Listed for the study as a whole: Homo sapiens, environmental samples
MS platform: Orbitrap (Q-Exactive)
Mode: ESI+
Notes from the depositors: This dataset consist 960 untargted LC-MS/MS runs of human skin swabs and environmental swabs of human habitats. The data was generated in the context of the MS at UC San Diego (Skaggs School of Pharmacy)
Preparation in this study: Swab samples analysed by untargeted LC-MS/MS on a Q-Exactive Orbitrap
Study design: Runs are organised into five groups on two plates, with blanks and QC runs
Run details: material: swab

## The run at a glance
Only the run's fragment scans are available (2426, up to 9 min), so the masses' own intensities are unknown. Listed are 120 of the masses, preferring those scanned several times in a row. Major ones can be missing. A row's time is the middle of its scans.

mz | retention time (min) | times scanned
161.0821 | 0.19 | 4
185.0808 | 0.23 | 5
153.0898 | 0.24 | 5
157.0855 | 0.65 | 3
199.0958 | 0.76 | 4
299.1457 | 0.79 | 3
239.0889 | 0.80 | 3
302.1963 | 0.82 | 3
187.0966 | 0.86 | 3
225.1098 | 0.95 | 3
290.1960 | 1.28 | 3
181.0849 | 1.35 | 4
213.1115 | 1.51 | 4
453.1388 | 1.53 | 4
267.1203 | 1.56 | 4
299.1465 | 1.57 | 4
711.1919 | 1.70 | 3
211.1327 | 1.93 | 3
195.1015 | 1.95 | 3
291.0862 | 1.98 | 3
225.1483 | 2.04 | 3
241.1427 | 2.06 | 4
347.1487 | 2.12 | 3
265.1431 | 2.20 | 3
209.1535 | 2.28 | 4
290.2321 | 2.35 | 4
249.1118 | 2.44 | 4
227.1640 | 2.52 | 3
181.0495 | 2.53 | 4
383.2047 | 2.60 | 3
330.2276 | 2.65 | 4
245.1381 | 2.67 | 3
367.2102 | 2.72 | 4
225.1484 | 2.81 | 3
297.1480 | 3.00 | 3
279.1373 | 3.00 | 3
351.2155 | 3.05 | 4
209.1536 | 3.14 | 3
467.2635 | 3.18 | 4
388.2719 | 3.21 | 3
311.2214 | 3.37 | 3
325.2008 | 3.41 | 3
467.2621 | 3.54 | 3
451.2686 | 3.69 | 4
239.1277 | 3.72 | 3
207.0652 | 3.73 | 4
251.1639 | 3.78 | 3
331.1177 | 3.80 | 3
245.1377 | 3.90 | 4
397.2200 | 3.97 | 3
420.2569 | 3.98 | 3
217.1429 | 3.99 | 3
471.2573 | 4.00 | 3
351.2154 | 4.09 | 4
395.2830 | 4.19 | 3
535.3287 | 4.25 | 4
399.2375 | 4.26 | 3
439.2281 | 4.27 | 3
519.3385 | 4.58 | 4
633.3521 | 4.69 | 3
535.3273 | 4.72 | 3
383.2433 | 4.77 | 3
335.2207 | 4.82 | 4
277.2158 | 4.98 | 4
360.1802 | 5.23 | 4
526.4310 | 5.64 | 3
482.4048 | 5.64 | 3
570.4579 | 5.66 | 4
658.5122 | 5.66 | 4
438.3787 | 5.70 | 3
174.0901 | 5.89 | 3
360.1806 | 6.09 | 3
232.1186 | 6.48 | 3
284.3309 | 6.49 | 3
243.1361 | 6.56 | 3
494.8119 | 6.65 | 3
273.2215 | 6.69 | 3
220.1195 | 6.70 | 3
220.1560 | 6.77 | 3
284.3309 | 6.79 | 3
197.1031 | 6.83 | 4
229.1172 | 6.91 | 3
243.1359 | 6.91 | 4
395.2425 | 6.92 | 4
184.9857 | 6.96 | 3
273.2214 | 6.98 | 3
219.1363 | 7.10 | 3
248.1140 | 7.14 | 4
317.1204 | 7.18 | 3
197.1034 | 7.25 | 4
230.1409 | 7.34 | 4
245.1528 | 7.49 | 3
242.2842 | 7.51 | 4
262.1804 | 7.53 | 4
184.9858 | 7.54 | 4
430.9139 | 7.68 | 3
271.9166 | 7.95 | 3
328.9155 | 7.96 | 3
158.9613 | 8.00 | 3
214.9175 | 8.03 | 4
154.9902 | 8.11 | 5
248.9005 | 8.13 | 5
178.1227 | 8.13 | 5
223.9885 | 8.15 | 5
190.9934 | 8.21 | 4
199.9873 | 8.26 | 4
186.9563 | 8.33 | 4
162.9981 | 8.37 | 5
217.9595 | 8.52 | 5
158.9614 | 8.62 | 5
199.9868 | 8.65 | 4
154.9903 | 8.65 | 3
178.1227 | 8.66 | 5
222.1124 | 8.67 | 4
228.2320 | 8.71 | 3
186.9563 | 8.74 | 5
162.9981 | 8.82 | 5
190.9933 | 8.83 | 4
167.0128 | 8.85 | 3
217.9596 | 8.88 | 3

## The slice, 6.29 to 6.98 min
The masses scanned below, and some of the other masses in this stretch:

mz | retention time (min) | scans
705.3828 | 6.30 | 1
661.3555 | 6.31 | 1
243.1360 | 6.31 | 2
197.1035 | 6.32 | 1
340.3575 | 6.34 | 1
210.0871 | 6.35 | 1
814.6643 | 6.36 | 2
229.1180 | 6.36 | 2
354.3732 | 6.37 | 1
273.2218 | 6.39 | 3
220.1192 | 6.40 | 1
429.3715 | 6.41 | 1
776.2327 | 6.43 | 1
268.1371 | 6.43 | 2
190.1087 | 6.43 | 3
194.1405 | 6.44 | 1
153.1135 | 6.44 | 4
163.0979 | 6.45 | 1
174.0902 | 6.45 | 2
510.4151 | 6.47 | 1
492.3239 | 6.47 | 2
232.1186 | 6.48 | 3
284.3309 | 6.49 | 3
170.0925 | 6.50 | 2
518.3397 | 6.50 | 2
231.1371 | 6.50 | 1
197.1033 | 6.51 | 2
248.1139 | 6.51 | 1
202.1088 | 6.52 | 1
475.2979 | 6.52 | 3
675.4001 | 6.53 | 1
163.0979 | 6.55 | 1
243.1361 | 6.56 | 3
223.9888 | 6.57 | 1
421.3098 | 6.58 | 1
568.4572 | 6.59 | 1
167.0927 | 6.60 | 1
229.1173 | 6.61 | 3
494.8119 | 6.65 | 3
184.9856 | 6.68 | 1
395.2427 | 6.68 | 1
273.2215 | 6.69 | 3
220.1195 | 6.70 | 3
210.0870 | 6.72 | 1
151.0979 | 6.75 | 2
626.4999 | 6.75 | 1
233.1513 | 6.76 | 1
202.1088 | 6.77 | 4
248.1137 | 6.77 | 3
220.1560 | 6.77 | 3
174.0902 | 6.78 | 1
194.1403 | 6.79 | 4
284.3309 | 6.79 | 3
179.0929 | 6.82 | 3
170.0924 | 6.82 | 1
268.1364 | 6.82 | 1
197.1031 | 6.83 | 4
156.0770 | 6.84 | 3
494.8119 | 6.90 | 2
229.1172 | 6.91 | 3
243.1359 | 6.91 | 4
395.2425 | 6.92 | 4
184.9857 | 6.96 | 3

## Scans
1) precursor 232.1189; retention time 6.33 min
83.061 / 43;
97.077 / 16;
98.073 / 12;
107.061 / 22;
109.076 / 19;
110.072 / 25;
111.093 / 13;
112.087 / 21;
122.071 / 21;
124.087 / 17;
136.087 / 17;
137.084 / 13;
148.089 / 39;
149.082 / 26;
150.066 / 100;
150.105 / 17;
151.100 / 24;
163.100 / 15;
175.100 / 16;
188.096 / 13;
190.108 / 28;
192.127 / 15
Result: Composition C11H14N5O+; not identified further. This ion alone may not settle the call. (p = 0.91)

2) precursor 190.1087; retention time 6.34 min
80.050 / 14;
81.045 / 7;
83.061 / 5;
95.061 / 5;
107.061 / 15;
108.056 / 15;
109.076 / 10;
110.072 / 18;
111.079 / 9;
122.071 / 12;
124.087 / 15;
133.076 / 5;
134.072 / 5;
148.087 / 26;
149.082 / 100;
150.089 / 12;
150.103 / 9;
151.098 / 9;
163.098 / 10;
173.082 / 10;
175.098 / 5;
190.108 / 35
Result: Assigned product ions: 149.082 C7H9N4+, 148.087 C8H10N3+. Composition C9H12N5+; not identified further. (p = 0.97)

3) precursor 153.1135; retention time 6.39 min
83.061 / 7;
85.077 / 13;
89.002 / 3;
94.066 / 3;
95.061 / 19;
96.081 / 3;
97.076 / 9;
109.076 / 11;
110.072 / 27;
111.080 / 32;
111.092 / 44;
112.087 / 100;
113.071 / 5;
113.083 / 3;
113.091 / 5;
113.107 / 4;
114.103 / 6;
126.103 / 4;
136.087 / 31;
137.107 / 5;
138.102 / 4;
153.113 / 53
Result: Assigned ions: 136.087 C7H10N3+, 112.087 C5H10N3+, 111.092 C6H11N2+, 110.072 C5H8N3+. Composition C7H13N4+; not identified further. (p = 1.00)

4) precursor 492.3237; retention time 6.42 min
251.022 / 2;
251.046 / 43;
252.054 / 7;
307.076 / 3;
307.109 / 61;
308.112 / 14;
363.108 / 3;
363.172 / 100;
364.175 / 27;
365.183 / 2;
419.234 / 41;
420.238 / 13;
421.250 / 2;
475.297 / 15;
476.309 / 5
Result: Neutral losses: NH3 to 475.297. Fragment formulas: 475.297 C28H44O4P+, 419.234 C24H36O4P+, 363.172 C20H28O4P+, 307.109 C16H20O4P+, 251.046 C12H12O4P+. [M+NH4]+ of C28H43O4P; best candidate, uncertain: bis(2,4-ditert-butylphenyl) hydrogen phosphate, CC(C)(C)c1ccc(OP(=O)(O)Oc2ccc(C(C)(C)C)cc2C(C)(C)C)c(C(C)(C)C)c1. (p = 0.64).
Possible structures for C28H43O4P [M+NH4]+ (probability): bis(2,4-ditert-butylphenyl) hydrogen phosphate, CC(C)(C)c1ccc(OP(=O)(O)Oc2ccc(C(C)(C)C)cc2C(C)(C)C)c(C(C)(C)C)c1 (0.64); bis(2,6-ditert-butylphenyl) hydrogen phosphate, CC(C)(C)c1cccc(C(C)(C)C)c1OP(=O)(O)Oc1c(C(C)(C)C)cccc1C(C)(C)C (0.04); bis(3,5-ditert-butylphenyl) hydrogen phosphate, CC(C)(C)c1cc(OP(=O)(O)Oc2cc(C(C)(C)C)cc(C(C)(C)C)c2)cc(C(C)(C)C)c1 (0.03); not listed (0.29)

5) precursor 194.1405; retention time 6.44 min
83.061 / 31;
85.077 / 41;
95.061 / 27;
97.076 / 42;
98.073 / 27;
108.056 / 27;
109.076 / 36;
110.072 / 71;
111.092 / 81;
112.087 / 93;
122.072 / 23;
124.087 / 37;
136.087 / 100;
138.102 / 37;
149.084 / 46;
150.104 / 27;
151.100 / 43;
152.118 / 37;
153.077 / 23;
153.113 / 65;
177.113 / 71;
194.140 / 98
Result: Peaks explained: 153.113 C7H13N4+, 136.087 C7H10N3+, 112.087 C5H10N3+, 111.092 C6H11N2+, 110.072 C5H8N3+, 97.076 C5H9N2+. Composition C9H16N5+; not identified further. (p = 0.99)

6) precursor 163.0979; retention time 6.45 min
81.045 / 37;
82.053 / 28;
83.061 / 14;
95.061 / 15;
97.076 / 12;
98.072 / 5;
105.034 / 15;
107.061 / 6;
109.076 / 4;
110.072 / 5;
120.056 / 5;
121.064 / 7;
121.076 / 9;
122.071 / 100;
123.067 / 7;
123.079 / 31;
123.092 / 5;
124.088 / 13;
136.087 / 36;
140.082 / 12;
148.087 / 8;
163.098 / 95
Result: Assigned ions: 136.087 C7H10N3+, 124.088 C6H10N3+, 122.071 C6H8N3+, 95.061 C5H7N2+, 83.061 C4H7N2+, 81.045 C4H5N2+. Composition C8H11N4+; not identified further. (p = 1.00)

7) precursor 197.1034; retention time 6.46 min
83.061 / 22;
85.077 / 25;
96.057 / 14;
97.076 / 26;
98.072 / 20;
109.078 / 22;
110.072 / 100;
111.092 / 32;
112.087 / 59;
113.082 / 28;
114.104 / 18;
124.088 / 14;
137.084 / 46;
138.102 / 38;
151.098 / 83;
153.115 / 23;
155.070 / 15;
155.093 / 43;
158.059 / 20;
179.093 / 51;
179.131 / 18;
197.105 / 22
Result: Assigned product ions: 151.098 C7H11N4+, 110.072 C5H8N3+. Ion C8H13N4O2+, likely [M+H]+ of C8H12N4O2; structure open. (p = 0.83).
Possible structures for C8H12N4O2 [M+H]+ (probability): 2-acetamido-3-(1H-imidazol-5-yl)propanamide, CC(=O)NC(Cc1cnc[nH]1)C(N)=O (0.09); N-acetyl-2-amino-3-(1H-imidazol-5-yl)propanamide, CC(=O)NC(=O)C(N)Cc1cnc[nH]1 (0.06); CC(=N)NC(Cc1cnc[nH]1)C(=O)O (in silico) (0.03); not listed (0.82)

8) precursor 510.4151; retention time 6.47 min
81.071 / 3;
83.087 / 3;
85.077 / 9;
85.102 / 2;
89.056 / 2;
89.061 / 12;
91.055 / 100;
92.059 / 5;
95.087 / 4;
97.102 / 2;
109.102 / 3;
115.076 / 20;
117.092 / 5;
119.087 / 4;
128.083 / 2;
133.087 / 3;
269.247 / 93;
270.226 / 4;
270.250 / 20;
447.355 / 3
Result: Formula candidates: C30H56NO5+, score 0.74. If C30H56NO5+: fragments: 269.247 C17H33O2+, 115.076 C6H11O2+, 91.055 C7H7+. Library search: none.

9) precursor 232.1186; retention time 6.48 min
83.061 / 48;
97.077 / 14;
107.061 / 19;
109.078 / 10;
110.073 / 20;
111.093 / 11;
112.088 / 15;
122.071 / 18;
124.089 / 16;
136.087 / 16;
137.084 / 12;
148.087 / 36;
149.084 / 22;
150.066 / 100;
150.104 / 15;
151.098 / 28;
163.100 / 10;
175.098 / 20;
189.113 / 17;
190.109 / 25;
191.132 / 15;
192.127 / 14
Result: Neutral losses: C2H2O to 190.109, HNCO to 189.113. Ion formula probably C11H14N5O+. This ion alone may not settle the call. (p = 0.89)

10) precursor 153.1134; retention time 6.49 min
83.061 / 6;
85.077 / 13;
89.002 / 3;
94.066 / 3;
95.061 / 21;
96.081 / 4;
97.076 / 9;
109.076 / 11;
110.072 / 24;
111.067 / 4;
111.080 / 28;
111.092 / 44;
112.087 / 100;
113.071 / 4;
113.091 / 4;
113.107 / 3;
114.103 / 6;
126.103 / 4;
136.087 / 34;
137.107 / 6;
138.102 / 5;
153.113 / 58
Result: Fragment formulas: 136.087 C7H10N3+, 112.087 C5H10N3+, 111.092 C6H11N2+, 110.072 C5H8N3+. Composition C7H13N4+; not identified further. (p = 1.00)

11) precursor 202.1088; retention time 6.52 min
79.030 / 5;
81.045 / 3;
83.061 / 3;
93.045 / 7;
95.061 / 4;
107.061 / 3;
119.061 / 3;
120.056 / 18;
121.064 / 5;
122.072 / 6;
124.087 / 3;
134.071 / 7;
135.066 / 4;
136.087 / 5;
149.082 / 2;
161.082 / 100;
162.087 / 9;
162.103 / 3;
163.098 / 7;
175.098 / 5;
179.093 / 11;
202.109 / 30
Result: Fragments: 161.082 C8H9N4+, 120.056 C6H6N3+. Composition C10H12N5+; not identified further. (p = 0.99)

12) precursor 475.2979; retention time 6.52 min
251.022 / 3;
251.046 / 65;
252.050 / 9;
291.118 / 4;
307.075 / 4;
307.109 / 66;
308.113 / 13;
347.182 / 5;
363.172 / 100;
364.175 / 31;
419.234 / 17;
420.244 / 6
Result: Appears at about the same time as scan 4, and together they fit one molecule, C28H43O4P, as [M+NH4]+ there and [M+H]+ here. The ion is then C28H44O4P+.

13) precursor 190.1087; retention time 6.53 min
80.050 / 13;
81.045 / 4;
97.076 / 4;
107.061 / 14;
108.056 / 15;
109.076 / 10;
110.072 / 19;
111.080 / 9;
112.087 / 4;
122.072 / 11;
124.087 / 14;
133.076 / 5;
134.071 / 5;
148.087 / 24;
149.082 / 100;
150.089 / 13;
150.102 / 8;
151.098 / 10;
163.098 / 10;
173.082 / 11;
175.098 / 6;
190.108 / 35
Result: Composition C9H12N5+; not identified further. (p = 0.97)

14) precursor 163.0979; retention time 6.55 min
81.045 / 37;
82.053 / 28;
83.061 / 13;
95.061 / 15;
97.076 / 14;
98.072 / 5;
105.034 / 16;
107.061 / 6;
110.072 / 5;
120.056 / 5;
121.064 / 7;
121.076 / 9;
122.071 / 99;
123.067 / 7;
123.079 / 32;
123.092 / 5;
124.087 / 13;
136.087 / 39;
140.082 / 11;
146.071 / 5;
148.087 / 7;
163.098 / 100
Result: Fragment formulas: 136.087 C7H10N3+, 122.071 C6H8N3+. Composition C8H11N4+; not identified further. (p = 1.00)

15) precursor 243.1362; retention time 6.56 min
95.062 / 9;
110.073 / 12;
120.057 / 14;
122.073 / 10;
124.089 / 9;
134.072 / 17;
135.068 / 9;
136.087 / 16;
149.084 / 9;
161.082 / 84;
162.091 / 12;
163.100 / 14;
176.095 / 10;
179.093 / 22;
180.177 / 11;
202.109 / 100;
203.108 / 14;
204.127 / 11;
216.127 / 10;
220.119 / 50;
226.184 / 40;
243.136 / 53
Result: Composition C12H15N6+; not identified further. This ion alone may not settle the call. (p = 0.93)

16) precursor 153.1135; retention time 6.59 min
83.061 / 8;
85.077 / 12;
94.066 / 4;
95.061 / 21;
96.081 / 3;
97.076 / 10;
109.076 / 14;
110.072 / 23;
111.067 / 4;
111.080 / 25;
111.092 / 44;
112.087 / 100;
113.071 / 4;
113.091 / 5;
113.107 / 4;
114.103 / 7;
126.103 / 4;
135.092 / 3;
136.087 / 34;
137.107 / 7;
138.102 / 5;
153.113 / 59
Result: Peaks explained: 112.087 C5H10N3+, 111.092 C6H11N2+. Composition C7H13N4+; not identified further. (p = 1.00)

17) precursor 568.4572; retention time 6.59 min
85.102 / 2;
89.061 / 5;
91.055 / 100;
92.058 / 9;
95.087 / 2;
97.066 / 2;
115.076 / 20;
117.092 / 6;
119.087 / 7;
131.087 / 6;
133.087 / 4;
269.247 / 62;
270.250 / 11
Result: Formula candidates: C33H62NO6+, score 0.63. If C33H62NO6+: peaks explained: 269.247 C17H33O2+, 115.076 C6H11O2+, 91.055 C7H7+. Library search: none.

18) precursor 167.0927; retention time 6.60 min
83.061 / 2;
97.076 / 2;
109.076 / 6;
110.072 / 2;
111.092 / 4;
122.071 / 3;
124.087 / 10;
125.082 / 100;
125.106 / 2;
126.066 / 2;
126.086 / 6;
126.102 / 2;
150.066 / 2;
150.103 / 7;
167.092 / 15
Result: Assigned ions: 125.082 C5H9N4+, 124.087 C6H10N3+. Ion C7H11N4O+, likely [M+H]+ of C7H10N4O; structure open. (p = 0.95).
Possible structures for C7H10N4O [M+H]+ (probability): CC(=O)Nc1nc(C)nc(C)n1 (in silico) (0.06); CC(=O)Nc1nnc(C)c(C)n1 (in silico) (0.05); N-[6-(methylamino)pyrimidin-4-yl]acetamide, CNc1cc(NC(C)=O)ncn1 (0.04); not listed (0.85)

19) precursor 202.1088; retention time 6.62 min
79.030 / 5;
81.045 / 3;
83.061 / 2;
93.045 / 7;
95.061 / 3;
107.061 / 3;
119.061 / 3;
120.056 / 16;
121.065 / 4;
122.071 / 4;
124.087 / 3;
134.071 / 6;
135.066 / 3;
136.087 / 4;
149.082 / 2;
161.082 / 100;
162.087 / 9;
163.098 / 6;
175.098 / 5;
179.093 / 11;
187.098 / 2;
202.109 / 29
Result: Peaks explained: 161.082 C8H9N4+, 120.056 C6H6N3+. Composition C10H12N5+; not identified further. (p = 0.99)

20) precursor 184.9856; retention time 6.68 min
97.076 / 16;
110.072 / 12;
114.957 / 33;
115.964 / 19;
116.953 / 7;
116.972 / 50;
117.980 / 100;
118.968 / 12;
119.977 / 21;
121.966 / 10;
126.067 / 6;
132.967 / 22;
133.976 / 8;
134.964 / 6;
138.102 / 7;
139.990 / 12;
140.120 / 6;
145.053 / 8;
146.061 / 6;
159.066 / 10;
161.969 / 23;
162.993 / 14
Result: Reads as inorganic or metal-containing ion. (p = 0.80)

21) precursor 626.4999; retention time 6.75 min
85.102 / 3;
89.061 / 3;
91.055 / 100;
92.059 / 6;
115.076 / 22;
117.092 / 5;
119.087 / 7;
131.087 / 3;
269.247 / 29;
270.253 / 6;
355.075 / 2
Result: Fragments with one fitting formula: 115.076 C6H11O2+, 91.055 C7H7+. Commonly read as 91.055 (benzyl or tropylium), though other structures fit. Formula: undetermined. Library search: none.

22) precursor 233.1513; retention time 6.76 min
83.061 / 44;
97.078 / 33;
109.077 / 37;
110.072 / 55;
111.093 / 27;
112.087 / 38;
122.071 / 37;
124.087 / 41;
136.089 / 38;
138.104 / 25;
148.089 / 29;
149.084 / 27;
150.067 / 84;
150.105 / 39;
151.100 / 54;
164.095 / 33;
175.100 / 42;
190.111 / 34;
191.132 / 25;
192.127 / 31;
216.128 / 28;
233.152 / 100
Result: Ion formula probably C11H17N6+. This ion alone may not settle the call.

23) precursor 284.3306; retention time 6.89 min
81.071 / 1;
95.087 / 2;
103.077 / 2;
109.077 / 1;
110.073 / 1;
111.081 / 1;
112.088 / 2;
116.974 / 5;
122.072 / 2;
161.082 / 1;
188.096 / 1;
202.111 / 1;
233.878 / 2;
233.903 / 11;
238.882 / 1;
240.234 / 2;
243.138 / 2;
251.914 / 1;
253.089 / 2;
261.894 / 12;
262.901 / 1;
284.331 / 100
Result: Formula: undetermined. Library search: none.

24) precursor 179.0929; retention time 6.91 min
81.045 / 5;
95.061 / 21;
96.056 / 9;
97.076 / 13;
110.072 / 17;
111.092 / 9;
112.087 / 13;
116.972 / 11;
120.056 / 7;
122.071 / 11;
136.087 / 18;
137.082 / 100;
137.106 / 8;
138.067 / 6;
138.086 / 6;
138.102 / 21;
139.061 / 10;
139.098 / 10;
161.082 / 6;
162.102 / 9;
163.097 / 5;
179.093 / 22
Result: Neutral losses: C2H2O to 137.082, HNCO to 136.087. Assigned ions: 137.082 C6H9N4+, 136.087 C7H10N3+, 112.087 C5H10N3+, 110.072 C5H8N3+, 97.076 C5H9N2+, 95.061 C5H7N2+. Ion C8H11N4O+, likely [M+H]+ of C8H10N4O; structure open. (p = 0.83)

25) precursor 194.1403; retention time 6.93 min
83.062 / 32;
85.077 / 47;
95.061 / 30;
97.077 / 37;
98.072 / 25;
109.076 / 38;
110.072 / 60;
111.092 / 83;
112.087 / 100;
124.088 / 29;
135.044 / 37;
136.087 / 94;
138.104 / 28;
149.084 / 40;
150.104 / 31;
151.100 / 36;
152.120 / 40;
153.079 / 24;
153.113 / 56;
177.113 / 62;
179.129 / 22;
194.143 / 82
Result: Neutral losses: NH3 to 177.113. Formula candidates: C9H16N5+, score 0.85. The first would be C9H15N5 as [M+H]+. If C9H16N5+: assigned product ions: 153.113 C7H13N4+, 136.087 C7H10N3+, 112.087 C5H10N3+, 111.092 C6H11N2+, 110.072 C5H8N3+, 85.077 C4H9N2+. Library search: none.

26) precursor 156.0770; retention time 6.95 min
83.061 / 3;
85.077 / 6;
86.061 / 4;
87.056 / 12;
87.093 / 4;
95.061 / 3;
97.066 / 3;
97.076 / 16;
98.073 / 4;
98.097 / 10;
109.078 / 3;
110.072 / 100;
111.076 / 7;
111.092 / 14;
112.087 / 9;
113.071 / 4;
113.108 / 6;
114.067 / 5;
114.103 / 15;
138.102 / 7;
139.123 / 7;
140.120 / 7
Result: Neutral losses: CH2O2 to 110.072. Fragments: 110.072 C5H8N3+, 97.076 C5H9N2+, 87.056 C3H7N2O+. [M+H]+ of C6H9N3O2; best candidate, uncertain: histidine, NC(Cc1c[nH]cn1)C(=O)O. (p = 0.54).
Possible structures for C6H9N3O2 [M+H]+ (probability): histidine, NC(Cc1c[nH]cn1)C(=O)O (0.54); not listed (0.46)

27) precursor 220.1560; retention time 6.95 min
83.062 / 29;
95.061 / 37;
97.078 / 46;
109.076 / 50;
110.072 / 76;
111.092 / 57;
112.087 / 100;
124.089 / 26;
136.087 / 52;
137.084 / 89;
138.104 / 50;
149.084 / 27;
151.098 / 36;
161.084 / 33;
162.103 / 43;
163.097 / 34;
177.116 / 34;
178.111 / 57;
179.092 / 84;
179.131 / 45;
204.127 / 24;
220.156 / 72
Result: Neutral losses: C3H9N to 161.084. Composition C11H18N5+; not identified further. This ion alone may not settle the call.

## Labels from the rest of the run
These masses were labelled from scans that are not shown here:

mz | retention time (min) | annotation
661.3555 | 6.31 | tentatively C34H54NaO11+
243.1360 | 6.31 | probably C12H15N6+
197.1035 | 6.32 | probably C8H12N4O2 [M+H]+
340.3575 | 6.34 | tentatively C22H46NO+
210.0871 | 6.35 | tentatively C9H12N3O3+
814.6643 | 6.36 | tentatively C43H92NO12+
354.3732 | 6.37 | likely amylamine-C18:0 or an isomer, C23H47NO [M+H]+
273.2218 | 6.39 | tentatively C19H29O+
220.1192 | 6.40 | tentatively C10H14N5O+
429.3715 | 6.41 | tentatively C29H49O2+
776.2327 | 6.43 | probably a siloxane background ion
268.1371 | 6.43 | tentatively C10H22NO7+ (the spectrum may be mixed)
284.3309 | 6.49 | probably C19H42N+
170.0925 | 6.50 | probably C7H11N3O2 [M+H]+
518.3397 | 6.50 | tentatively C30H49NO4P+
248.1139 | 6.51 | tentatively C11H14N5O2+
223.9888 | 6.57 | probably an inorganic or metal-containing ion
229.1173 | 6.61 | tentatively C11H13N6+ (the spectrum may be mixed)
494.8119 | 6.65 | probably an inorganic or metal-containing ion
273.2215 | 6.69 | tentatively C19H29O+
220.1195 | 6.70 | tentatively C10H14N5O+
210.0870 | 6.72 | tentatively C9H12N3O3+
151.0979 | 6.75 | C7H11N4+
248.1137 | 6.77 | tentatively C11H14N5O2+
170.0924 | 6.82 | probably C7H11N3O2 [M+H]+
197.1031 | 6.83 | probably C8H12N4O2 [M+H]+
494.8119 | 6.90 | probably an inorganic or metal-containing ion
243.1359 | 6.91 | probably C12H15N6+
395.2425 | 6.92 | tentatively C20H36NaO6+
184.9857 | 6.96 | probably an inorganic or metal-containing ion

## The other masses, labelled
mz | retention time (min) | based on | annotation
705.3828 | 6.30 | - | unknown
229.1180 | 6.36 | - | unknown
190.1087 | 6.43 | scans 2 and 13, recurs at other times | C9H12N5+ (perhaps background, or a peak's tail)
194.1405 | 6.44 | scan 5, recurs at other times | C9H16N5+ (perhaps background, or a peak's tail)
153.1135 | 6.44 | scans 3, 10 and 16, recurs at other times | C7H13N4+ (perhaps background, or a peak's tail)
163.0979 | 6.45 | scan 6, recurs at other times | C8H11N4+ (perhaps background, or a peak's tail)
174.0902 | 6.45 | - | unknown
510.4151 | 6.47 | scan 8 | unknown
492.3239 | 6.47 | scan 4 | tentatively bis(2,4-ditert-butylphenyl) hydrogen phosphate, C28H43O4P [M+NH4]+, usually a lab contaminant
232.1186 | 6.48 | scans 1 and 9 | probably C11H14N5O+
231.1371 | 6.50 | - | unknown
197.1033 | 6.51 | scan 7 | probably C8H12N4O2 [M+H]+
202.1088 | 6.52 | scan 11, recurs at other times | C10H12N5+ (perhaps background, or a peak's tail)
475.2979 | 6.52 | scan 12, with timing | probably [M+H]+ of the molecule that gives 492.3239 (C28H43O4P), usually a lab contaminant
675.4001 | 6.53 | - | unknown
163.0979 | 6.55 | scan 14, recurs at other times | C8H11N4+ (perhaps background, or a peak's tail)
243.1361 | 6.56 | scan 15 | probably C12H15N6+
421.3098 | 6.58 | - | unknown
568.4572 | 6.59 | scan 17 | unknown
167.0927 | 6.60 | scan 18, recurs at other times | probably C7H10N4O [M+H]+ (perhaps background, or a peak's tail)
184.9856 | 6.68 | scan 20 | probably an inorganic or metal-containing ion
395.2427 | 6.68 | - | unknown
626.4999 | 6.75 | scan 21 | unknown
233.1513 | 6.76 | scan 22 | tentatively C11H17N6+
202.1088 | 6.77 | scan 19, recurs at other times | C10H12N5+ (perhaps background, or a peak's tail)
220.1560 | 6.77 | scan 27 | probably C11H18N5+
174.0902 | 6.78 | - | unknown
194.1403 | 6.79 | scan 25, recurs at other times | unknown (perhaps background, or a peak's tail)
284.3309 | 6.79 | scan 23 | unknown
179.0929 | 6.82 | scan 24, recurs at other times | probably C8H10N4O [M+H]+ (perhaps background, or a peak's tail)
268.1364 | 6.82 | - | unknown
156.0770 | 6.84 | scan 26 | tentatively histidine, C6H9N3O2 [M+H]+
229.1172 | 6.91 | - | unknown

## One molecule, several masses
- At 6.47 min, 2 masses probably come from one molecule, tentatively bis(2,4-ditert-butylphenyl) hydrogen phosphate (C28H43O4P), usually a lab contaminant: 492.3239 [M+NH4]+ and 475.2979 [M+H]+.